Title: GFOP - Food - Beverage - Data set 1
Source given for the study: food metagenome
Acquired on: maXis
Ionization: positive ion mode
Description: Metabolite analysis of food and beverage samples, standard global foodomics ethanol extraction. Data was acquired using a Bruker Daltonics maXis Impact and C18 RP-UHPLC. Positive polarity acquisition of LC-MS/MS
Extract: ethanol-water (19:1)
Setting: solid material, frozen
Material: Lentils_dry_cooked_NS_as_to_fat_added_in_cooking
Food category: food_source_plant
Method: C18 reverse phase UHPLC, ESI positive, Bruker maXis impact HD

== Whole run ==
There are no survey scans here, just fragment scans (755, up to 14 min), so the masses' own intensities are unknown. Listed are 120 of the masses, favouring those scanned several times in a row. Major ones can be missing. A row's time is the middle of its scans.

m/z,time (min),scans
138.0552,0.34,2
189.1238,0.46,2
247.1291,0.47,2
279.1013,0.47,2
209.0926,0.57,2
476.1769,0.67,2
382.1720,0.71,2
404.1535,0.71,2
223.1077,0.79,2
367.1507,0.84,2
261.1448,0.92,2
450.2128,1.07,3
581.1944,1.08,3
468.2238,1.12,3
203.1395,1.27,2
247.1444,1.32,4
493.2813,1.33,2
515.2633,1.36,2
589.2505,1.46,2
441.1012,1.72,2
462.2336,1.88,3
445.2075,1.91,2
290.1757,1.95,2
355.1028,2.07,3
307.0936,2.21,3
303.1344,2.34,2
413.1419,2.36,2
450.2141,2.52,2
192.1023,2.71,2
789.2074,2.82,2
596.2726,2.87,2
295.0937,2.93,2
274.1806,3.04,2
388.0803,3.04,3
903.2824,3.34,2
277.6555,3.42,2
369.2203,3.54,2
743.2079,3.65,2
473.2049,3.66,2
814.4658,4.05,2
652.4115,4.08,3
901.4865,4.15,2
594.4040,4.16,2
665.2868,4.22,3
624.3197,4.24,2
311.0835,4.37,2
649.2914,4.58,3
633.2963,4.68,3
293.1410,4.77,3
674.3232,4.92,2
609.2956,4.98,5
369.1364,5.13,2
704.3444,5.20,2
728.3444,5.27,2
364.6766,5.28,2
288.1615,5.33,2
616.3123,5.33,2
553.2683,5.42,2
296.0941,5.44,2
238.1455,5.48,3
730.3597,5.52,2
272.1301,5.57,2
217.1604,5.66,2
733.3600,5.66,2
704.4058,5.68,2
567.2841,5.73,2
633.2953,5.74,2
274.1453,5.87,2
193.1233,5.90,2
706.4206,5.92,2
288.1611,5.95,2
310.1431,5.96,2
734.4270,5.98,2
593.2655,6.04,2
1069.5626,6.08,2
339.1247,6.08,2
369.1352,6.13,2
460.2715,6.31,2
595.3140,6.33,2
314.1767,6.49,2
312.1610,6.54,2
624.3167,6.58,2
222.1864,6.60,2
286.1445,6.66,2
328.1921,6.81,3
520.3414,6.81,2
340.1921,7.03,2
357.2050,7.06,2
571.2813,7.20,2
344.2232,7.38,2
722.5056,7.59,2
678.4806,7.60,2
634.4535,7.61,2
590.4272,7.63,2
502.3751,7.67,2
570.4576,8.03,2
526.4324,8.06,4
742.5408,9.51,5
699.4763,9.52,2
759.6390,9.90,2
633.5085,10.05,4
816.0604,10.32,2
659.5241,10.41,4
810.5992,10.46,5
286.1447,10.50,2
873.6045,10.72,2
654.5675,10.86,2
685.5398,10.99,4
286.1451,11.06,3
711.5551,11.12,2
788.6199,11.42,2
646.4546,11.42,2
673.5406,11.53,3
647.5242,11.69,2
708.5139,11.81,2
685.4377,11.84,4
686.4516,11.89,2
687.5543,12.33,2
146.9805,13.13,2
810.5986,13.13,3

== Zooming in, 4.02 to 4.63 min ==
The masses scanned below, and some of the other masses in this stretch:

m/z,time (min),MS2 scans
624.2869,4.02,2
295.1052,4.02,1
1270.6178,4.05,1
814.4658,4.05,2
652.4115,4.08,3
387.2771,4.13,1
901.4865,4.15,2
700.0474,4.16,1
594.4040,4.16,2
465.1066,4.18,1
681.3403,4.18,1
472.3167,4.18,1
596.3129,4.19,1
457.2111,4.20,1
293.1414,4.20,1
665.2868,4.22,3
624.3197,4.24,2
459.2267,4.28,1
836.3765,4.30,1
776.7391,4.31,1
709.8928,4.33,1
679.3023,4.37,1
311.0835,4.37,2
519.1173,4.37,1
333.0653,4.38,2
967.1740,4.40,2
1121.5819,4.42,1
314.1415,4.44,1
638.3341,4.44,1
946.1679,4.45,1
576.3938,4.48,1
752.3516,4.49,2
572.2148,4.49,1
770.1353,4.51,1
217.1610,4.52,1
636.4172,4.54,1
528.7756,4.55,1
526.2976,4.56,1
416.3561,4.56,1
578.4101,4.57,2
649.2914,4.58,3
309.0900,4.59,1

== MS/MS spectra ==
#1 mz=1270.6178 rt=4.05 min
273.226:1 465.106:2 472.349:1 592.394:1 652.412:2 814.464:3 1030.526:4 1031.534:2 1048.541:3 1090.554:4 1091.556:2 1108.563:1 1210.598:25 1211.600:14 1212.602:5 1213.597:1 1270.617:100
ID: Ion C58H96NO29+, likely [M+H]+ of C58H95NO29; structure open. Estimated probability 0.88. Class: Steroids and steroid derivatives.
Annotated peaks:
- 472.349 C29H46NO4+
- 1031.534 C47H83O24+
- 1210.598 C56H92NO27+ loss of C2H4O2
- 1211.600 C57H95O27+ loss of CHNO2
- 1213.597 C56H93O28+ loss of C2H3NO
- 1270.617 precursor
Ranked candidates for C58H95NO29 [M+H]+:
- Esculeoside A, CC(=O)OC1CC(COC2OC(CO)C(O)C(O)C2O)CNC12OC1CC3C4CCC5CC(OC6OC(CO)C(OC7OC(CO)C(O)C(OC8OCC(O)C(O)C8O)C7OC7OC(CO)C(O)C(O)C7O)C(O)C6O)CCC5(C)C4CCC3(C)C1C2C (47%)
- CC(=O)OC1C(OC2OC(CO)C(O)C(O)C2O)C(C)CNC12OC1CC3C4CCC5CC(OC6OC(CO)C(OC7OC(CO)C(O)C(OC8OCC(O)C(O)C8O)C7OC7OC(CO)C(O)C(O)C7O)C(O)C6O)CCC5(C)C4CCC3(C)C1C2C (9%)
- CC(=O)OC1CC(COC2OC(CO)C(O)C(O)C2O)CNC12OC1CC3C4CCC5CC(OC6OC(CO)C(OC7OC(CO)C(OC8OCC(O)C(O)C8O)C(O)C7OC7OC(CO)C(O)C(O)C7O)C(O)C6O)CCC5(C)C4CCC3(C)C1C2C (9%)
- CC(=O)OC1CC(COC2OC(CO)C(O)C(O)C2O)CNC12OC1CC3C4CCC5CC(OC6OC(CO)C(OC7OC(CO)C(O)C(O)C7OC7OC(CO)C(O)C(OC8OCC(O)C(O)C8O)C7O)C(O)C6O)CCC5(C)C4CCC3(C)C1C2C (6%)
- none of these (29%)

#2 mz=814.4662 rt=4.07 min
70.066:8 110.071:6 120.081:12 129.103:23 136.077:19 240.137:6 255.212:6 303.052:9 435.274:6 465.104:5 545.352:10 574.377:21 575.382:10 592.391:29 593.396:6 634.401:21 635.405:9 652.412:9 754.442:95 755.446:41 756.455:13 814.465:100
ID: Losses from the precursor: C2H4O2 to 754.442, C6H12O6 to 634.401. Small ions: 70.066 C4H8N+.

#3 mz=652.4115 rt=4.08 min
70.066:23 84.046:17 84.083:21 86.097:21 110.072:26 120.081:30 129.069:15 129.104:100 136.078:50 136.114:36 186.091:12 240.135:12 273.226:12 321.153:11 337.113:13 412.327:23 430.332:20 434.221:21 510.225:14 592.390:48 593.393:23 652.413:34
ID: Ion C35H58NO10+, likely [M+H]+ of C35H57NO10; structure open. Estimated probability 0.88. Class: Steroids and steroid derivatives. This scan alone may not settle the call.
Annotated peaks:
- 70.066 C4H8N+
- 84.046 C4H6NO+
- 84.083 C5H10N+
- 86.097 C5H12N+
- 120.081 C8H10N+
- 129.069 C10H9+
- 136.078 C8H10NO+
- 136.114 C9H14N+
- 186.091 C12H12NO+
- 337.113 C13H21O10+
- 412.327 C27H42NO2+
- 430.332 C27H44NO3+
- 434.221 C23H32NO7+
- 592.390 C33H54NO8+ loss of C2H4O2
- 652.413 precursor
Ranked candidates for C35H57NO10 [M+H]+:
- CC(=O)OC1CC(CO)CNC12OC1CC3C4CCC5CC(OC6OC(CO)C(O)C(O)C6O)CCC5(C)C4CCC3(C)C1C2C (in silico) (12%)
- none of these (88%)

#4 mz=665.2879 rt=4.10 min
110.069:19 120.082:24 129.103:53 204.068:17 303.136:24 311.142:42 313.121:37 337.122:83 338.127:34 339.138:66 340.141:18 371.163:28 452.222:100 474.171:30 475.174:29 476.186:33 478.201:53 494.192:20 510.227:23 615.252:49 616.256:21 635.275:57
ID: Ion C34H41N4O10+, likely [M+H]+ of C34H40N4O10; structure open. This scan alone may not settle the call. Estimated probability 0.78.
Annotated peaks:
- 120.082 C8H10N+
- 129.103 C6H13N2O+
- 615.252 C33H35N4O8+
- 635.275 C33H39N4O9+ loss of CH2O

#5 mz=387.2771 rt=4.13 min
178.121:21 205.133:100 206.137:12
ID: Composition C20H36N4NaO2+; not identified further. Estimated probability 0.98.

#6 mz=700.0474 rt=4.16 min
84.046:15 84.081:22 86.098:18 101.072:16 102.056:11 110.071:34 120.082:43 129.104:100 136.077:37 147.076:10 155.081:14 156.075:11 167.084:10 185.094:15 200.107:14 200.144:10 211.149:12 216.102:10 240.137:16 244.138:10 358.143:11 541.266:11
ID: Small ions: 120.082 C8H10N+, 102.056 C4H8NO2+, 101.072 C4H9N2O+, 86.098 C5H12N+, 84.081 C5H10N+, 84.046 C4H6NO+. Often a marker: 120.082 (phenylalanine immonium), 86.098 (leucine or isoleucine immonium), 84.081 (lysine or pipecolate immonium); isomers are possible.

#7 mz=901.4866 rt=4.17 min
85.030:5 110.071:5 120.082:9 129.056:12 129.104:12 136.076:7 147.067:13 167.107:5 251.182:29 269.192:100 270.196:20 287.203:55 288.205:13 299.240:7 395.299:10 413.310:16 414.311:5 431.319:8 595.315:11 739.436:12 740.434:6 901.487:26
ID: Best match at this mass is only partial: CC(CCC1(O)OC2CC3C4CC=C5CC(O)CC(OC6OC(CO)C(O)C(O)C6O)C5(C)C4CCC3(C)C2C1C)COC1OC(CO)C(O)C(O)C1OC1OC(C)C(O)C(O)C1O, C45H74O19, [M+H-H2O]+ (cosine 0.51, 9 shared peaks). Losses from the precursor: C6H10O5 to 739.436. Small ions: 85.030 C4H5O2+.

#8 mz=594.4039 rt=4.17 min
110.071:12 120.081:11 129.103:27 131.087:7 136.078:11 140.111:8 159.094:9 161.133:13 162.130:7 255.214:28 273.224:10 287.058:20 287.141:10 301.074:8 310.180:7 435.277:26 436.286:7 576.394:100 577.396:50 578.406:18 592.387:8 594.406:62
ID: Ion formula probably C33H56NO8+. Estimated probability 0.56.
Annotated peaks:
- 120.081 C8H10N+
- 131.087 C10H11+
- 136.078 C8H10NO+
- 161.133 C12H17+
- 255.214 C19H27+
- 273.224 C19H29O+
- 287.058 C15H11O6+
- 310.180 C20H24NO2+
- 435.277 C25H39O6+ loss of C8H17NO2
- 576.394 C33H54NO7+ loss of H2O
- 594.406 precursor

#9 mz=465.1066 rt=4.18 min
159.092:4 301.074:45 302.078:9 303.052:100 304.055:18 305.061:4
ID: Composition C21H21O12+; not identified further. Estimated probability 1.00. Class: Flavonoids.
Annotated peaks:
- 301.074 C16H13O6+ loss of C5H8O6
- 303.052 C15H11O7+ loss of C6H10O5

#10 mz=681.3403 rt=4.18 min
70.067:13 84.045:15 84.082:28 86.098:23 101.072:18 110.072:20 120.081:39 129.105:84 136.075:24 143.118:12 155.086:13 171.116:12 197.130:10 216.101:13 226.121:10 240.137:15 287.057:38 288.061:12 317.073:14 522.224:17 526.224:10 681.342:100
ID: Small ions: 129.105 C6H13N2O+, 101.072 C4H9N2O+, 86.098 C5H12N+, 84.082 C5H10N+, 84.045 C4H6NO+, 70.067 C4H8N+. Often a marker: 86.098 (leucine or isoleucine immonium), 84.082 (lysine or pipecolate immonium), 84.045 (glutamate or glutamine fragment); isomers are possible.

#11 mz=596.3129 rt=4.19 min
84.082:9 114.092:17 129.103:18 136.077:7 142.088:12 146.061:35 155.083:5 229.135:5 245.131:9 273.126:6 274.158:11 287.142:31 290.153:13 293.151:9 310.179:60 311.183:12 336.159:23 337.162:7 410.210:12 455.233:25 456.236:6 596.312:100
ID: Ion C31H42N5O7+, likely [M+H]+ of C31H41N5O7; structure open. This scan alone may not settle the call. Estimated probability 0.76.
Annotated peaks:
- 84.082 C5H10N+
- 114.092 C6H12NO+
- 129.103 C6H13N2O+
- 136.077 C8H10NO+
- 142.088 C7H12NO2+
- 146.061 C9H8NO+
- 155.083 C7H11N2O2+
- 229.135 C14H17N2O+
- 293.151 C15H21N2O4+
- 596.312 precursor
Ranked candidates for C31H41N5O7 [M+H]+:
- CC(C)C(NC(=O)C(N)Cc1ccccc1)C(=O)NC(CO)C(=O)N1CCCC1C(=O)NC(Cc1ccccc1)C(=O)O (in silico) (15%)
- none of these (85%)

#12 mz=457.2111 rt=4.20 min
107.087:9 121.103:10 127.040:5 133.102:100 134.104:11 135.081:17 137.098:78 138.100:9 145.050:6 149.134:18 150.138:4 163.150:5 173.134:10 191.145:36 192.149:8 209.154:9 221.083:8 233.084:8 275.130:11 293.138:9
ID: Ion C22H33O10+, likely [M+H]+ of C22H32O10; structure open. Estimated probability 0.94. Class: Fatty Acyls.
Annotated peaks:
- 107.087 C8H11+
- 121.103 C9H13+
- 127.040 C6H7O3+
- 133.102 C10H13+
- 135.081 C9H11O+
- 137.098 C9H13O+
- 145.050 C6H9O4+
- 149.134 C11H17+
- 163.150 C12H19+
- 173.134 C13H17+
- 191.145 C13H19O+
- 209.154 C13H21O2+
- 221.083 C12H13O4+
- 275.130 C16H19O4+ loss of C6H14O6
- 293.138 C16H21O5+ loss of C6H12O5
Ranked candidates for C22H32O10 [M+H]+:
- CC1=CC(=O)CC(C)(C)C1C=CC(C)OC1OC(COC(=O)CC(=O)O)C(O)C(O)C1O (in silico) (19%)
- none of these (81%)

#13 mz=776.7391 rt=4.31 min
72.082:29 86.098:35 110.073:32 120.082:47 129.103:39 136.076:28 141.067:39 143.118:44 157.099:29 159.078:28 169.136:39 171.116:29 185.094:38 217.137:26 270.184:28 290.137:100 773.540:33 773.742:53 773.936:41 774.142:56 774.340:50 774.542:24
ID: Small ions: 86.098 C5H12N+, 72.082 C4H10N+. Often a marker: 86.098 (leucine or isoleucine immonium); isomers are possible.

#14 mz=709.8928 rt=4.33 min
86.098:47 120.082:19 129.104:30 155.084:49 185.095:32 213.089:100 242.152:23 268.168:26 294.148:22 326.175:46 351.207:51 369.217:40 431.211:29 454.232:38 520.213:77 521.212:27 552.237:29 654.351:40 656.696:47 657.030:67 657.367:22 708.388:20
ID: Small ions: 86.098 C5H12N+. Often a marker: 86.098 (leucine or isoleucine immonium); isomers are possible.

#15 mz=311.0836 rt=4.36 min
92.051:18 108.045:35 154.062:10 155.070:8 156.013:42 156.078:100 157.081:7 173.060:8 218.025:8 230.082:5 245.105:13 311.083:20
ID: Likely Sulfadimethoxine, COc1cc(NS(=O)(=O)c2ccc(N)cc2)nc(OC)n1 (C12H14N4O4S, [M+H]+). Estimated probability 0.79. Class: Benzene and substituted derivatives.
Annotated peaks:
- 92.051 C6H6N+ from *c1ccc(N)cc1
- 108.045 C6H6NO+
- 154.062 C6H8N3O2+ from *Nc1cc(OC)nc(OC)n1
- 156.013 C6H6NO2S+ from *S(=O)(=O)c1ccc(N)cc1
- 156.078 C6H10N3O2+ from *Nc1cc(OC)nc(OC)n1
- 218.025 C6H8N3O4S+ from *S(=O)(=O)Nc1cc(OC)nc(OC)n1
- 245.105 C12H13N4O2+ loss of H2O2S
- 311.083 precursor
Ranked candidates for C12H14N4O4S [M+H]+:
- Sulfadimethoxine, COc1cc(NS(=O)(=O)c2ccc(N)cc2)nc(OC)n1 (79%)
- sulphamoprine, COc1cc(OC)nc(NS(=O)(=O)c2ccc(N)cc2)n1 (9%)
- Sulfadoxine, COc1ncnc(NS(=O)(=O)c2ccc(N)cc2)c1OC (5%)
- none of these (7%)

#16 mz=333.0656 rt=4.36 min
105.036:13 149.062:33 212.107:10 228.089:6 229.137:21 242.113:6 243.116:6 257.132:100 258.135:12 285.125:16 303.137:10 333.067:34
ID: Elutes with scan 15, and together they fit one molecule, C12H14N4O4S, as [M+H]+ there and [M+Na]+ here. So this ion is probably C12H14N4NaO4S+.

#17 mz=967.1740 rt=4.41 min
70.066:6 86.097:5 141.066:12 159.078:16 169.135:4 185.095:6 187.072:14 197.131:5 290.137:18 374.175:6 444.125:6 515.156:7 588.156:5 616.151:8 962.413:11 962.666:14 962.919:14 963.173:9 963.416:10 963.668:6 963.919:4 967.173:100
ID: Small ions: 86.097 C5H12N+, 70.066 C4H8N+. Often a marker: 86.097 (leucine or isoleucine immonium), 70.066 (proline immonium); isomers are possible.

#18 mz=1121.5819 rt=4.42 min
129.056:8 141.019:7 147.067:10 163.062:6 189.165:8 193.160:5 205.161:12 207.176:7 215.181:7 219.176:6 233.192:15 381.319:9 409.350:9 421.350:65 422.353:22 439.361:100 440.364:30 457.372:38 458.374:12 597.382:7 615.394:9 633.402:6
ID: [M+H]+ of C54H88O24; a weak lead is CC1OC(OC2C(OC3C(OC4CCC5(C)C(CCC6(C)C5CC=C5C7CC(C)(C)C(O)C(OC8OC(CO)C(O)C(O)C8O)C7(C)CCC56C)C4(C)CO)OC(C(=O)O)C(O)C3O)OC(CO)C(O)C2O)C(O)C(O)C1O or something close to it. Estimated probability 0.52. Class: Prenol lipids.
Annotated peaks:
- 129.056 C6H9O3+
- 141.019 C6H5O4+
- 147.067 C6H11O4+
- 163.062 C6H11O5+
- 189.165 C14H21+
- 193.160 C13H21O+
- 205.161 C14H21O+
- 207.176 C14H23O+
- 215.181 C16H23+
- 219.176 C15H23O+
- 233.192 C16H25O+
- 381.319 C27H41O+
- 409.350 C29H45O+
- 439.361 C30H47O2+
- 457.372 C30H49O3+

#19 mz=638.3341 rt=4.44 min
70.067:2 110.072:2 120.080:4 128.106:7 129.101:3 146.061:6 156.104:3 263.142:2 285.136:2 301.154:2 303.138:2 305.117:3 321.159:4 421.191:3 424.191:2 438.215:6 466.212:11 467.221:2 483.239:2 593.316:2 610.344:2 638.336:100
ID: Ion formula probably C35H45N5NaO5+. Estimated probability 0.55.
Annotated peaks:
- 70.067 C4H8N+
- 110.072 C5H8N3+
- 128.106 C7H14NO+
- 146.061 C9H8NO+
- 156.104 C8H14NO2+
- 593.316 C34H42N4NaO4+ loss of CH3NO
- 610.344 C34H45N5NaO4+ loss of CO
- 638.336 precursor

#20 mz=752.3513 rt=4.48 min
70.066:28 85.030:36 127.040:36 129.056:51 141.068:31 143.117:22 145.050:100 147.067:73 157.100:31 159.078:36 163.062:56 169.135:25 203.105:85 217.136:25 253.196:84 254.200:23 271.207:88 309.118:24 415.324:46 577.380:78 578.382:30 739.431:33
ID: Small ions: 85.030 C4H5O2+, 70.066 C4H8N+. Often a marker: 70.066 (proline immonium); isomers are possible.

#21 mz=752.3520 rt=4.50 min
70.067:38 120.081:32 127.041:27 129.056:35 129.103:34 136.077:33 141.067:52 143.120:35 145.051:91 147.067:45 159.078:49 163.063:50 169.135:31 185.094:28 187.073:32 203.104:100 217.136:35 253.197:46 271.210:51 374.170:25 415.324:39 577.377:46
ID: Small ions: 70.067 C4H8N+. Often a marker: 70.067 (proline immonium); isomers are possible.

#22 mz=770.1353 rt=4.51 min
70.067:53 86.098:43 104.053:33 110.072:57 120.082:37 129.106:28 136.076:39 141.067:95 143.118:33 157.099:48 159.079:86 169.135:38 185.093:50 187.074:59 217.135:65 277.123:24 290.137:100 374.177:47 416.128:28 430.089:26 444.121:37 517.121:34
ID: Small ions: 86.098 C5H12N+, 70.067 C4H8N+. Often a marker: 86.098 (leucine or isoleucine immonium), 70.067 (proline immonium); isomers are possible.

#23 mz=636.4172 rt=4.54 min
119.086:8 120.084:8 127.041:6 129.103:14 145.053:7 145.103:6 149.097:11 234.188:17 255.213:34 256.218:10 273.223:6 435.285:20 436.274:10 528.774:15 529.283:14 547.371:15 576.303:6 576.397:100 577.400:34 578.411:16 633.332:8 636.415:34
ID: Ion C35H58NO9+, likely [M+H]+ of C35H57NO9; structure open. Estimated probability 0.81. Class: Steroids and steroid derivatives. This scan alone may not settle the call.
Annotated peaks:
- 119.086 C9H11+
- 127.041 C6H7O3+
- 145.103 C11H13+
- 149.097 C10H13O+
- 234.188 C15H24NO+
- 255.213 C19H27+
- 273.223 C19H29O+
- 436.274 C24H38NO6+
- 547.371 C32H51O7+ loss of C3H7NO2
- 576.397 C33H54NO7+ loss of C2H4O2
- 578.411 C33H56NO7+ loss of C2H2O2
- 636.415 precursor
Ranked candidates for C35H57NO9 [M+H]+:
- CC(=O)OC1CC(C)CNC12OC1CC3C4CCC5CC(OC6OC(CO)C(O)C(O)C6O)CCC5(C)C4CCC3(C)C1C2C (in silico) (15%)
- none of these (85%)

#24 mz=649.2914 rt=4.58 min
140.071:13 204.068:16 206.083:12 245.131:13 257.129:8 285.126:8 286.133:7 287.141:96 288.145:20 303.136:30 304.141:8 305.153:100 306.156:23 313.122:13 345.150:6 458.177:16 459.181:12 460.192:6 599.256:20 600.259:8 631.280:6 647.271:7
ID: Ranked ion formulas (unconfirmed): C39H41N2O7+, score 0.14.

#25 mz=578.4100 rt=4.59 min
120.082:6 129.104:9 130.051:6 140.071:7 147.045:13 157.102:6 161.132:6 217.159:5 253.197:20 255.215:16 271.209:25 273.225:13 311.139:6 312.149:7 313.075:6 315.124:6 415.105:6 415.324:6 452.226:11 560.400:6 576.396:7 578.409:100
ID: [M+H]+ of C33H55NO7; a weak lead is CC1CCC2(NC1)OC1CC3C4CCC5CC(OC6OC(CO)C(O)C(O)C6O)CCC5(C)C4CCC3(C)C1C2C or something close to it. Estimated probability 0.55. Class: Steroids and steroid derivatives. This scan alone may not settle the call.
Annotated peaks:
- 120.082 C8H10N+
- 130.051 C5H8NO3+
- 140.071 C7H10NO2+
- 147.045 C9H7O2+
- 157.102 C12H13+
- 161.132 C12H17+
- 217.159 C15H21O+
- 253.197 C19H25+
- 271.209 C19H27O+
- 273.225 C19H29O+
- 315.124 C18H19O5+
- 415.324 C27H43O3+ loss of C6H13NO4
- 560.400 C33H54NO6+ loss of H2O
- 578.409 precursor

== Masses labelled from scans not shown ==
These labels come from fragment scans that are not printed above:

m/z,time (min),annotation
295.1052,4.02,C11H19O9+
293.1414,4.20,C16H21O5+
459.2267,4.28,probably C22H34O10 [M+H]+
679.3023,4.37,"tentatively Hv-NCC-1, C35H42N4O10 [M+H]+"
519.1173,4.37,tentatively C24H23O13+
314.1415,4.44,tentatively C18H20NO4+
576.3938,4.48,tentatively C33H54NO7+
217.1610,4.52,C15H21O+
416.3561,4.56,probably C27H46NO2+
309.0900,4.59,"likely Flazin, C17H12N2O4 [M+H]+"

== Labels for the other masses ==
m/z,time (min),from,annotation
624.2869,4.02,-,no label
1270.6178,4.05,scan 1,probably C58H95NO29 [M+H]+
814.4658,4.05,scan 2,no label
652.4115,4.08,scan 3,probably C35H57NO10 [M+H]+
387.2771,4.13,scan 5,C20H36N4NaO2+
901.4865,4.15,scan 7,no label
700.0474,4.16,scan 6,no label
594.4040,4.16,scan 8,tentatively C33H56NO8+
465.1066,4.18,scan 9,C21H21O12+
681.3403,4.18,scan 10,no label
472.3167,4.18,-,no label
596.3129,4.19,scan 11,probably C31H41N5O7 [M+H]+
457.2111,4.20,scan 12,probably C22H32O10 [M+H]+
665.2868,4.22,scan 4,probably C34H40N4O10 [M+H]+
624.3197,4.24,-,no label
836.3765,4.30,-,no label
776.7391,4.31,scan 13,no label
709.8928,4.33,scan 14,no label
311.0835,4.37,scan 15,"likely Sulfadimethoxine, C12H14N4O4S [M+H]+, often an added standard"
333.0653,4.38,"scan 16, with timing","probably [M+Na]+ of the molecule that gives 311.0835 (likely Sulfadimethoxine), often an added standard"
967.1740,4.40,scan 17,no label
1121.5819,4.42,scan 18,"tentatively CC1OC(OC2C(OC3C(OC4CCC5(C)C(CCC6(C)C5CC=C5C7CC(C)(C)C(O)C(OC8OC(CO)C(O)C(O)C8O)C7(C)CCC56C)C4(C)CO)OC(C(=O)O)C(O)C3O)OC(CO)C(O)C2O)C(O)C(O)C1O or an isomer, C54H88O24 [M+H]+"
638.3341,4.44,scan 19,tentatively C35H45N5NaO5+
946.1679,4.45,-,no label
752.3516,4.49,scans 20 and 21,no label
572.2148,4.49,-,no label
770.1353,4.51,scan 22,no label
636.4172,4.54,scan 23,probably C35H57NO9 [M+H]+
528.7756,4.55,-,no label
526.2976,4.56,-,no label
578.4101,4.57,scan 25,"tentatively CC1CCC2(NC1)OC1CC3C4CCC5CC(OC6OC(CO)C(O)C(O)C6O)CCC5(C)C4CCC3(C)C1C2C or an isomer, C33H55NO7 [M+H]+"
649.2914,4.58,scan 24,no label

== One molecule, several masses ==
- At 4.37 min, 2 masses probably come from one molecule, likely Sulfadimethoxine (C12H14N4O4S), often an added standard: 311.0835 [M+H]+ and 333.0653 [M+Na]+.